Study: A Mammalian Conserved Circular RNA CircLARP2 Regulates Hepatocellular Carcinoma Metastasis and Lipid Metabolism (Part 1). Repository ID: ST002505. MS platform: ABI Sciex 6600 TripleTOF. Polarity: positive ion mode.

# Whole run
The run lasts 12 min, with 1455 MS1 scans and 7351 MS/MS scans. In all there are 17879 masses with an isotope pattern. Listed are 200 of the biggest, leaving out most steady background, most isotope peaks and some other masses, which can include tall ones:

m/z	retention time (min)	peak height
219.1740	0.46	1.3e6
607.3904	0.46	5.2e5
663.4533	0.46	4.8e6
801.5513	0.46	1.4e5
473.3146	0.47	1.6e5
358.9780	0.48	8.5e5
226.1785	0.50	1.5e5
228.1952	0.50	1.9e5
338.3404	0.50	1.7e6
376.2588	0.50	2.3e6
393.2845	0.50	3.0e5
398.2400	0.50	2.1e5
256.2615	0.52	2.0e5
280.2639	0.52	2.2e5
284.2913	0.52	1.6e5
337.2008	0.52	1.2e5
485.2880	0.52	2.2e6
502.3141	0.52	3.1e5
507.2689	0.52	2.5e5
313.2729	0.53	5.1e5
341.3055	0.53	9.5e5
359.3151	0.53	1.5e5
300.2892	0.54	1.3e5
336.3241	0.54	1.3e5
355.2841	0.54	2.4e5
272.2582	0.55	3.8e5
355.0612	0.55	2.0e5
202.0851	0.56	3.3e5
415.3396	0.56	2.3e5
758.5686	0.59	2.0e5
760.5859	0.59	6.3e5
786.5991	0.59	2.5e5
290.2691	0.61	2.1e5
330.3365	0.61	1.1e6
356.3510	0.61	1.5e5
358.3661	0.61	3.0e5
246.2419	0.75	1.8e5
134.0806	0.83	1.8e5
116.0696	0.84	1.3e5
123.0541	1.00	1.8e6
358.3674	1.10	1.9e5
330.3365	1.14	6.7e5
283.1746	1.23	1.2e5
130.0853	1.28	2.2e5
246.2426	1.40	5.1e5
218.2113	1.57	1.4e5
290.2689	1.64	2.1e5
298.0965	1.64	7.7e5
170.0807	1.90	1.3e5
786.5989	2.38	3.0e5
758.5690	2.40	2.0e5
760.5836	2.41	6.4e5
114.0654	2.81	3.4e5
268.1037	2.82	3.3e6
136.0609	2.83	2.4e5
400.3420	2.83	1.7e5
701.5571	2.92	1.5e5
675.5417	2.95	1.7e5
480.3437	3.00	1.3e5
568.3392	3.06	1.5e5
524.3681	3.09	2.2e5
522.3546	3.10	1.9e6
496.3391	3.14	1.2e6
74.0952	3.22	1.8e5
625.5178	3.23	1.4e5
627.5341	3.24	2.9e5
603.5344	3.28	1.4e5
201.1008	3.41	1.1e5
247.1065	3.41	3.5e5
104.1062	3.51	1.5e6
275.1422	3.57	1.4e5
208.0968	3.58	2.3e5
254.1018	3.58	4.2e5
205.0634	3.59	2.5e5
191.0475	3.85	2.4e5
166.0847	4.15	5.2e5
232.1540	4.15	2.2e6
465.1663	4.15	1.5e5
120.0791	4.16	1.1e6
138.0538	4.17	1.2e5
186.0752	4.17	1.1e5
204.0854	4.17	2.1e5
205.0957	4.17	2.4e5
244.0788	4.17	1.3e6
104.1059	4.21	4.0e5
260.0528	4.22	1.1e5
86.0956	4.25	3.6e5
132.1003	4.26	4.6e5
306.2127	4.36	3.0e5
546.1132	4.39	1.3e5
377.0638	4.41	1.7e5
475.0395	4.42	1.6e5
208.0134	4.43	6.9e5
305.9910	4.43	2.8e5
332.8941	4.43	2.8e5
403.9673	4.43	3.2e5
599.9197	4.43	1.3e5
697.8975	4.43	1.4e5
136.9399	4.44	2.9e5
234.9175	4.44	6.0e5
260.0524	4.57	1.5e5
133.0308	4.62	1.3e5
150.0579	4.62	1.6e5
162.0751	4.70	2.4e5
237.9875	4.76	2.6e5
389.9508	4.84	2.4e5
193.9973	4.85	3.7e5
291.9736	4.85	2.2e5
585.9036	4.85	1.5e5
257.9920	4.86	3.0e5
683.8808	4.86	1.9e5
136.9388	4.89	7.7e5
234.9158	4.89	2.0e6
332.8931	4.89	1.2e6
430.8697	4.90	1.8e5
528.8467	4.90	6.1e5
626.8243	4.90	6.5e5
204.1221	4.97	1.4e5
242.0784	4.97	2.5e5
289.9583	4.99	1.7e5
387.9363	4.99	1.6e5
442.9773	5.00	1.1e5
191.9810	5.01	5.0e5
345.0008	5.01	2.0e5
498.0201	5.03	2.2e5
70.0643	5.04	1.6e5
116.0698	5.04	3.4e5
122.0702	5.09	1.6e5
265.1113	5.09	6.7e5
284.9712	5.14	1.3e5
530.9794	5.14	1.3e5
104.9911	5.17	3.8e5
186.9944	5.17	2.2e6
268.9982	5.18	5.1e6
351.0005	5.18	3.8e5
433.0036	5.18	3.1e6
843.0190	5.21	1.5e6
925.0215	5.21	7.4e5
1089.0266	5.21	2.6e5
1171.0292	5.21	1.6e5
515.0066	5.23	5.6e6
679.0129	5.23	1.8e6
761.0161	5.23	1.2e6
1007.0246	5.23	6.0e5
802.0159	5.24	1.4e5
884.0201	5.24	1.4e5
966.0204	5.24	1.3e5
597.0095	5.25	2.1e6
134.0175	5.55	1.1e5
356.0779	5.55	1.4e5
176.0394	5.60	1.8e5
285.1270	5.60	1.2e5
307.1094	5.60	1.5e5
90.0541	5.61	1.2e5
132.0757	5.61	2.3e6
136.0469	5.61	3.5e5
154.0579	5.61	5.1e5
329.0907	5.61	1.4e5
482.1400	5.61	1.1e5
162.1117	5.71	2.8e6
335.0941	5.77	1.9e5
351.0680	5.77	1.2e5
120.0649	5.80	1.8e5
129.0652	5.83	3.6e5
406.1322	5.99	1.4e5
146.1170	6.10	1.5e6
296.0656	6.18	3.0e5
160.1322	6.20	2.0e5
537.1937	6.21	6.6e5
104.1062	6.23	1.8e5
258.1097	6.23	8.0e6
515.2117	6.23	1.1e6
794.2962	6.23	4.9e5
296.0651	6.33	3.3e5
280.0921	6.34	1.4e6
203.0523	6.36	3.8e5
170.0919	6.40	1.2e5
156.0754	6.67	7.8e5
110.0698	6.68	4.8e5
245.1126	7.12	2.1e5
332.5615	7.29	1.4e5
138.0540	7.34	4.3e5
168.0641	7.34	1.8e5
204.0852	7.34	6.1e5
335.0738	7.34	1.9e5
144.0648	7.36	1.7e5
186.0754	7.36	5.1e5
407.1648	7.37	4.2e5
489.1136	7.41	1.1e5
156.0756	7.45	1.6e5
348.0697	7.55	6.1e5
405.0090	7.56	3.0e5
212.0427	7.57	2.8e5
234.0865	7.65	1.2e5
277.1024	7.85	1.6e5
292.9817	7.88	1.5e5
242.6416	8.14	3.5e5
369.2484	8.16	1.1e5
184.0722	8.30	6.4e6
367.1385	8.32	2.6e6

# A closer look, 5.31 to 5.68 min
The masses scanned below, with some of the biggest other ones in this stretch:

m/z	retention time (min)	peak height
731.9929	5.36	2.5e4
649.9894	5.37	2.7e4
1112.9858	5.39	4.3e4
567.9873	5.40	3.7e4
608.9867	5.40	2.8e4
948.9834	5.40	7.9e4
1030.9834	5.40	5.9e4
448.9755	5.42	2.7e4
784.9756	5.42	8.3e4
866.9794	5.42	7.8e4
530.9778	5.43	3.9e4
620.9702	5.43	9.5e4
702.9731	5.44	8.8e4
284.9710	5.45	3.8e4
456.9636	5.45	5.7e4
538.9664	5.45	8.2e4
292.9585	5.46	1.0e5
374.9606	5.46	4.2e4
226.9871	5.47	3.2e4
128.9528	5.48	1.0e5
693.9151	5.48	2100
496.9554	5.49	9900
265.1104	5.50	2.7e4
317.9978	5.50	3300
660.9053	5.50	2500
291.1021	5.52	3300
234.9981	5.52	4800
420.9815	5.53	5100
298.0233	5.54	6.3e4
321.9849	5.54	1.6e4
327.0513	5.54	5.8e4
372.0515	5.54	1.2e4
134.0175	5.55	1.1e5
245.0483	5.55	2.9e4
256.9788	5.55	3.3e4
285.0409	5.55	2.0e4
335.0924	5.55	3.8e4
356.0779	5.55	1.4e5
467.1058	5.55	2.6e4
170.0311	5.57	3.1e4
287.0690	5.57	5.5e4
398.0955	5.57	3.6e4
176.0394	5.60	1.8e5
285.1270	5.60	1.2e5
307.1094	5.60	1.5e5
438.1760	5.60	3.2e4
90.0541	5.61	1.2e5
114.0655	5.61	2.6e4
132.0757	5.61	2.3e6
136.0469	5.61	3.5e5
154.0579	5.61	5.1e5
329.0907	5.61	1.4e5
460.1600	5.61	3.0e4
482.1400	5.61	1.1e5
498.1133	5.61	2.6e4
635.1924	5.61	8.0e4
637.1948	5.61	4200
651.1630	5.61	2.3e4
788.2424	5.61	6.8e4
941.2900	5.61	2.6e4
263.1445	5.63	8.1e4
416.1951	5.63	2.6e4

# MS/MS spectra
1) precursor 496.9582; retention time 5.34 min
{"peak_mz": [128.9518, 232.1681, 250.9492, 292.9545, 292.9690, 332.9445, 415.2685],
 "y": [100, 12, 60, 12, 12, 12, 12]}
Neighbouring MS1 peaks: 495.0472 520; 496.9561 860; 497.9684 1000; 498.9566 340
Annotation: Reads as inorganic or metal-containing ion. (p = 0.80)

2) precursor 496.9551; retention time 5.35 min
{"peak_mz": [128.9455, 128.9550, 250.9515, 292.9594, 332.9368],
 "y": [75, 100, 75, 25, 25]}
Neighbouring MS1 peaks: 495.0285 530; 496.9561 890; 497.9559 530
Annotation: Reads as inorganic or metal-containing ion. (p = 0.80)

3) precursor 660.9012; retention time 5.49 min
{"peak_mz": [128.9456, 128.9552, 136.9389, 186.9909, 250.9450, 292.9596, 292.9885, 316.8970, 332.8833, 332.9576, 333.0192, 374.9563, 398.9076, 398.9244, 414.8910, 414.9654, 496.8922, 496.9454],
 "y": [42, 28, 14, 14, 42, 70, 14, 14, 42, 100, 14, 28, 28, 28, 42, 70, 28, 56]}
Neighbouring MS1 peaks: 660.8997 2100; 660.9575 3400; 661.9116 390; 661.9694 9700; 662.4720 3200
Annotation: Reads as inorganic or metal-containing ion. (p = 0.65) The spectrum may be mixed.

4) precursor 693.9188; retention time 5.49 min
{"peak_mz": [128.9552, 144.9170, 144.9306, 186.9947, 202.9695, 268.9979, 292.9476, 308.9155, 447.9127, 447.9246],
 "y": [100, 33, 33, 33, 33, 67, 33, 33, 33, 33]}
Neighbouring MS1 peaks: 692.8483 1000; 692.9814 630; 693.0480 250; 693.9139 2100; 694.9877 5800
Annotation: Reads as inorganic or metal-containing ion. (p = 0.65)

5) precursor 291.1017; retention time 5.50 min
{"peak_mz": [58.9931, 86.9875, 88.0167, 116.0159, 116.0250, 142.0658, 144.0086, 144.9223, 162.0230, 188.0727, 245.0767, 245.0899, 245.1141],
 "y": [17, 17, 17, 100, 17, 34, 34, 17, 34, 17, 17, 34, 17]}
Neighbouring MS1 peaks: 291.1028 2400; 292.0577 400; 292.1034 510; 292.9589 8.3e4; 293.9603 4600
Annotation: Ion C11H19N2O5S+, likely [M+H]+ of C11H18N2O5S; structure open. This scan alone may not settle the call. (p = 0.88).
Fragment ions:
  m/z 116.0159 C4H6NOS+
  m/z 142.0658 C10H8N+
  m/z 162.0230 C5H8NO3S+
  m/z 188.0727 C8H14NO2S+
  m/z 245.1141 C10H17N2O5+

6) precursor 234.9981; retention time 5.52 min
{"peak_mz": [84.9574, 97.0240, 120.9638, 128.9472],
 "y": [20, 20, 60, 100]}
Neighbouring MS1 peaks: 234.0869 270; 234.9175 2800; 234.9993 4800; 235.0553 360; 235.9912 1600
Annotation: Reads as inorganic or metal-containing ion. (p = 0.80)

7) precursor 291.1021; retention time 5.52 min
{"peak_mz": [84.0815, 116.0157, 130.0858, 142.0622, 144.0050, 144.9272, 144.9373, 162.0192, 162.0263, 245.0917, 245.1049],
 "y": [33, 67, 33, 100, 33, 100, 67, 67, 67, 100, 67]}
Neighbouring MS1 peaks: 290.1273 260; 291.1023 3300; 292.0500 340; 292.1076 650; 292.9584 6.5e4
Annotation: Ion C11H19N2O5S+, likely [M+H]+ of C11H18N2O5S; structure open. This scan alone may not settle the call. (p = 0.88).
Fragment ions:
  m/z 84.0815 C5H10N+
  m/z 116.0157 C4H6NOS+
  m/z 130.0858 C6H12NO2+

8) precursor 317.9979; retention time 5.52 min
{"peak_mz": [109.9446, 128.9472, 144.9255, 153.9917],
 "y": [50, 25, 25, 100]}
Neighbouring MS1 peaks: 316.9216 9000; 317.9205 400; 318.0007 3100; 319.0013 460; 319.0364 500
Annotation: Reads as inorganic or metal-containing ion. (p = 0.65)

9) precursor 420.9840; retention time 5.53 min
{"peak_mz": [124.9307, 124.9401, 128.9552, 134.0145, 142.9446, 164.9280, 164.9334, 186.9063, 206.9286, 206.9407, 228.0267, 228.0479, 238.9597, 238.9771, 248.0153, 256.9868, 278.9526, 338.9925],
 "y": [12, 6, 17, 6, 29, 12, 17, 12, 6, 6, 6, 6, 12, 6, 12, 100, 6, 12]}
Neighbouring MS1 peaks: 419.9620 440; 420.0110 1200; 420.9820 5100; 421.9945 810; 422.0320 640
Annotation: Reads as inorganic or metal-containing ion. (p = 0.65)

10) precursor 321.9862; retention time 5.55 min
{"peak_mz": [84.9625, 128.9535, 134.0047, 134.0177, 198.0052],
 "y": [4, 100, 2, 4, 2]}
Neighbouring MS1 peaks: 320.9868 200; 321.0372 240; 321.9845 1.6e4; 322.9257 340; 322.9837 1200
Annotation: No annotation.

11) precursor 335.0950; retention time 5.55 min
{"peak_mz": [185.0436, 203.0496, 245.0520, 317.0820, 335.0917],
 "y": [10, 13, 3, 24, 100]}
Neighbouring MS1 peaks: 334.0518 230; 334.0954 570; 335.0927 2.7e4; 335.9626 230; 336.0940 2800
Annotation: Best ion formula, uncertain: C11H20NaO10+. (p = 0.68).
Structure candidates for C11H20O10 [M+Na]+, most likely first:
  0.11 Galactose-beta-1,4-xylose, OCC1OC(OC2COC(O)C(O)C2O)C(O)C(O)C1O
  0.03 Arabino-galactose, OCC1OC(O)C(O)C(OC2OCC(O)C(O)C2O)C1O
  0.03 2-O-b-Galactopyranosyl-xylose, OCC1OC(OC2C(O)OCC(O)C2O)C(O)C(O)C1O
  0.83 other
Fragment ions:
  m/z 185.0436 C8H9O5+
  m/z 245.0520 C6H13O10+
  m/z 317.0820 C11H18NaO9+
  m/z 335.0917 C11H20NaO10+ precursor

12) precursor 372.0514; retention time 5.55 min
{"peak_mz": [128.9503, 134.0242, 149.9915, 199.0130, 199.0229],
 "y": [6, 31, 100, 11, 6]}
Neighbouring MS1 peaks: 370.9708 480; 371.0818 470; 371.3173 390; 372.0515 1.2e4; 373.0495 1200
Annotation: Ranked ion formulas (unconfirmed): C16H15NNaO6S+, score 0.18.

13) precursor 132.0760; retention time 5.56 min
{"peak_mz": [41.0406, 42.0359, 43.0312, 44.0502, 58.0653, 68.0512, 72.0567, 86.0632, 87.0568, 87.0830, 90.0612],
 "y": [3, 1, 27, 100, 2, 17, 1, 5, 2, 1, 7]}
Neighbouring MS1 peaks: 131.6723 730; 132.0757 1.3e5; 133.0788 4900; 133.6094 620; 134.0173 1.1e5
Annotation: The ion is C4H10N3O2+. This ion alone may not settle the call. (p = 0.97).
Fragment ions:
  m/z 44.0502 C2H6N+

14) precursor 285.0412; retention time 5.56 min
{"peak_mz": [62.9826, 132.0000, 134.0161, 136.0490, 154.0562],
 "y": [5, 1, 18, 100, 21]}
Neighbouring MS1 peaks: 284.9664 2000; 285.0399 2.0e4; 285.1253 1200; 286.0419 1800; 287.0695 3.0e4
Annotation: Unknown.

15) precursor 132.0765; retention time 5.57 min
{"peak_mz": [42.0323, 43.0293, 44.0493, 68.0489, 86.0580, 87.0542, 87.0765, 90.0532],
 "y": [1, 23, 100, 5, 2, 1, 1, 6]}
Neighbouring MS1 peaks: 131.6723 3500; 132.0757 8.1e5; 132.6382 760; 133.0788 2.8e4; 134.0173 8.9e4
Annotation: The ion is C4H10N3O2+. (p = 0.99). Class: Carboxylic acids and derivatives.
Fragment ions:
  m/z 44.0493 C2H6N+

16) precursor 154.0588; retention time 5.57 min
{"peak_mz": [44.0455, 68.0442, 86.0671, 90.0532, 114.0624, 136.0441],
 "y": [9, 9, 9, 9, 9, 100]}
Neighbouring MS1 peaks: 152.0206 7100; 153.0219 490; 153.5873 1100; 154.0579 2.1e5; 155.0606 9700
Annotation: Comes out with scan 13, and the two masses fit one molecule, C4H9N3O2, as [M+H]+ there and [M+Na]+ here. That would make the ion C4H9N3NaO2+.

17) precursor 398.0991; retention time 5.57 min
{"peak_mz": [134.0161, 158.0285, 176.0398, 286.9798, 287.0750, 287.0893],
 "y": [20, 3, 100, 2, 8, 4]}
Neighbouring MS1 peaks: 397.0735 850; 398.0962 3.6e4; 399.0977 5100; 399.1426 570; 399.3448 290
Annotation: Ranked ion formulas (unconfirmed): C18H21ClNO7+, score 0.22; C17H21NO8P+, score 0.11.

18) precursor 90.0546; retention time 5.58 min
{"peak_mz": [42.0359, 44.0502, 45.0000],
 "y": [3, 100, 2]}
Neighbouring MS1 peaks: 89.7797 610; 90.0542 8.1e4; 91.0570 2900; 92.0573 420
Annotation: The ion is C3H8NO2+. Possibly formed in the source. (p = 1.00).
Fragment ions:
  m/z 44.0502 C2H6N+

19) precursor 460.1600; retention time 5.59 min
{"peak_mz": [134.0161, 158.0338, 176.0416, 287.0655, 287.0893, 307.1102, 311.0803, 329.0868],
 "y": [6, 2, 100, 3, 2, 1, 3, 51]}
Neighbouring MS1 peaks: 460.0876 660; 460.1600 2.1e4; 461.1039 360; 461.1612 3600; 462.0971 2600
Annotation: No annotation.

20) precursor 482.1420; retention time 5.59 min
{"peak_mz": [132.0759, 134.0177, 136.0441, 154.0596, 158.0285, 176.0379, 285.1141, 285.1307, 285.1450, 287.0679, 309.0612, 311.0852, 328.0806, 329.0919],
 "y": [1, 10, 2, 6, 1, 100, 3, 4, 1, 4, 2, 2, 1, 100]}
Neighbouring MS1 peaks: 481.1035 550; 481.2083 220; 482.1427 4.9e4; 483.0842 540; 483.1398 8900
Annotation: Not annotated.

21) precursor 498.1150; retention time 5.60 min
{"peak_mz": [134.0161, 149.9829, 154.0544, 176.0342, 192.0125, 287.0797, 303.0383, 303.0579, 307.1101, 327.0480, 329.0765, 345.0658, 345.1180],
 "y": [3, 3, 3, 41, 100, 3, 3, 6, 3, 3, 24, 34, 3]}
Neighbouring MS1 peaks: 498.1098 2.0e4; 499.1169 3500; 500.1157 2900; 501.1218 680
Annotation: Ranked ion formulas (unconfirmed): C21H25NO11P+, score 0.11.

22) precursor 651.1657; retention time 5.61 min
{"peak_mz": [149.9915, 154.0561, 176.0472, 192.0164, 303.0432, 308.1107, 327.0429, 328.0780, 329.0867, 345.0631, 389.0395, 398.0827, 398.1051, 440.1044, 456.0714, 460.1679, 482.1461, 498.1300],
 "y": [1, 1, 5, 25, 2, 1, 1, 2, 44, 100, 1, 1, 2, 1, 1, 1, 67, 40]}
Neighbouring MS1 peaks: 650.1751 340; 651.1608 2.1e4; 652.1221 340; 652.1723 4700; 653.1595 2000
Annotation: Ranked ion formulas (unconfirmed): C28H31N2O16+, score 0.19.

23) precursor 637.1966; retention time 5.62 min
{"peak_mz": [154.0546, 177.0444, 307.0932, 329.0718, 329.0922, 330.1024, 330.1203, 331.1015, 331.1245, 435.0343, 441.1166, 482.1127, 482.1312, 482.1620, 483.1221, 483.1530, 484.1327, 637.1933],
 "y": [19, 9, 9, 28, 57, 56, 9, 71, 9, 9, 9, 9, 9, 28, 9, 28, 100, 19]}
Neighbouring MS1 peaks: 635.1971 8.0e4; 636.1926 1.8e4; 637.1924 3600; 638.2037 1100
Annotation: Ranked ion formulas (unconfirmed): C27H33N4O14+, score 0.09.

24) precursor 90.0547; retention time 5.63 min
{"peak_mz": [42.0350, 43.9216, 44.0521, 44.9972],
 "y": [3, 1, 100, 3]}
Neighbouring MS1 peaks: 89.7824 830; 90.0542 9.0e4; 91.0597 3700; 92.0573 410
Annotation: The ion is C3H8NO2+. Possibly formed in the source.

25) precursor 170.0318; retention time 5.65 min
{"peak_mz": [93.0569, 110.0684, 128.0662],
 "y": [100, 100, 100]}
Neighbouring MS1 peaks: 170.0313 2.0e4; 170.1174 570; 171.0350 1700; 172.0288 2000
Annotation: The ion is C4H9KN3O2+. This ion alone may not settle the call.

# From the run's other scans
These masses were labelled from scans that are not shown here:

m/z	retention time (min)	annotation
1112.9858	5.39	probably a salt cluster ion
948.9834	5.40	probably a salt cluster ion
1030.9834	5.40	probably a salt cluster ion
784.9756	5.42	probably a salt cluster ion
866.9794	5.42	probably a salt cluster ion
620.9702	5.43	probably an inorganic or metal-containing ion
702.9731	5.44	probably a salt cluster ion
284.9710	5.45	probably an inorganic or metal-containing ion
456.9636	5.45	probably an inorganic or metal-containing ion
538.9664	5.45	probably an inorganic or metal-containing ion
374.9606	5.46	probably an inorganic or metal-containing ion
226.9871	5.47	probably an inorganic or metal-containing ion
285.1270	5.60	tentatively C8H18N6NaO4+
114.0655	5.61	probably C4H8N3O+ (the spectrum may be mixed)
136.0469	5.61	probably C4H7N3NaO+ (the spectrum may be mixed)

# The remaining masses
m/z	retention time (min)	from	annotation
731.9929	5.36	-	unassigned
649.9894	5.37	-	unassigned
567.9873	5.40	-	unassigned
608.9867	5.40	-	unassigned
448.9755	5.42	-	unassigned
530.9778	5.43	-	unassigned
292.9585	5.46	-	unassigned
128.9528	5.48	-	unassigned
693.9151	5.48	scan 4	probably an inorganic or metal-containing ion
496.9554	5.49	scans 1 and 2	probably an inorganic or metal-containing ion
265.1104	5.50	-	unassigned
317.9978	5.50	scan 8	probably an inorganic or metal-containing ion
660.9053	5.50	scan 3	probably an inorganic or metal-containing ion
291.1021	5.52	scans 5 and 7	probably C11H18N2O5S [M+H]+
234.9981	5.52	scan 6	probably an inorganic or metal-containing ion
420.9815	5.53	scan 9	probably an inorganic or metal-containing ion
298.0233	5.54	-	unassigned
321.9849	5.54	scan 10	unassigned
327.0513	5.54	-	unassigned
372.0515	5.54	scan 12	unassigned
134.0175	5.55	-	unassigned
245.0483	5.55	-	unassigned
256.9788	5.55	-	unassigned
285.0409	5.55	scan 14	unassigned
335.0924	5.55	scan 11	tentatively C11H20NaO10+
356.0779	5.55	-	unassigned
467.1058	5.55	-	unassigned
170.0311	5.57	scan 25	probably C4H9KN3O2+
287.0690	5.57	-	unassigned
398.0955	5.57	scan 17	unassigned
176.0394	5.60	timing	probably [M+2Na-H]+ of the molecule that gives 132.0757 (C4H9N3O2)
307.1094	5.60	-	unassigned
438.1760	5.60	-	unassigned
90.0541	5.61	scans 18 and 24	C3H8NO2+
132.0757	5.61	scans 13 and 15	probably C4H10N3O2+, which with 154.0579, 176.0394 and 263.1445 fits [M+H]+ of C4H9N3O2
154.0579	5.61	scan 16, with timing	probably [M+Na]+ of the molecule that gives 132.0757 (C4H9N3O2)
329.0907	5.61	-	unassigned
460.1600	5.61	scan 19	unassigned
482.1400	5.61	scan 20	unassigned
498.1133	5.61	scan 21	unassigned
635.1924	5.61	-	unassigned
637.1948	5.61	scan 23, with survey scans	probably an isotope peak of 635.1924
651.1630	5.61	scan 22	unassigned
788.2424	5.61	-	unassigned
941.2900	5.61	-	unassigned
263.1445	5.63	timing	probably [2M+H]+ of the molecule that gives 132.0757 (C4H9N3O2)
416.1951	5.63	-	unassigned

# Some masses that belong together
- At 5.61 min, 4 masses probably come from one molecule, C4H9N3O2: 132.0757 [M+H]+, 154.0579 [M+Na]+, 176.0394 [M+2Na-H]+ and 263.1445 [2M+H]+.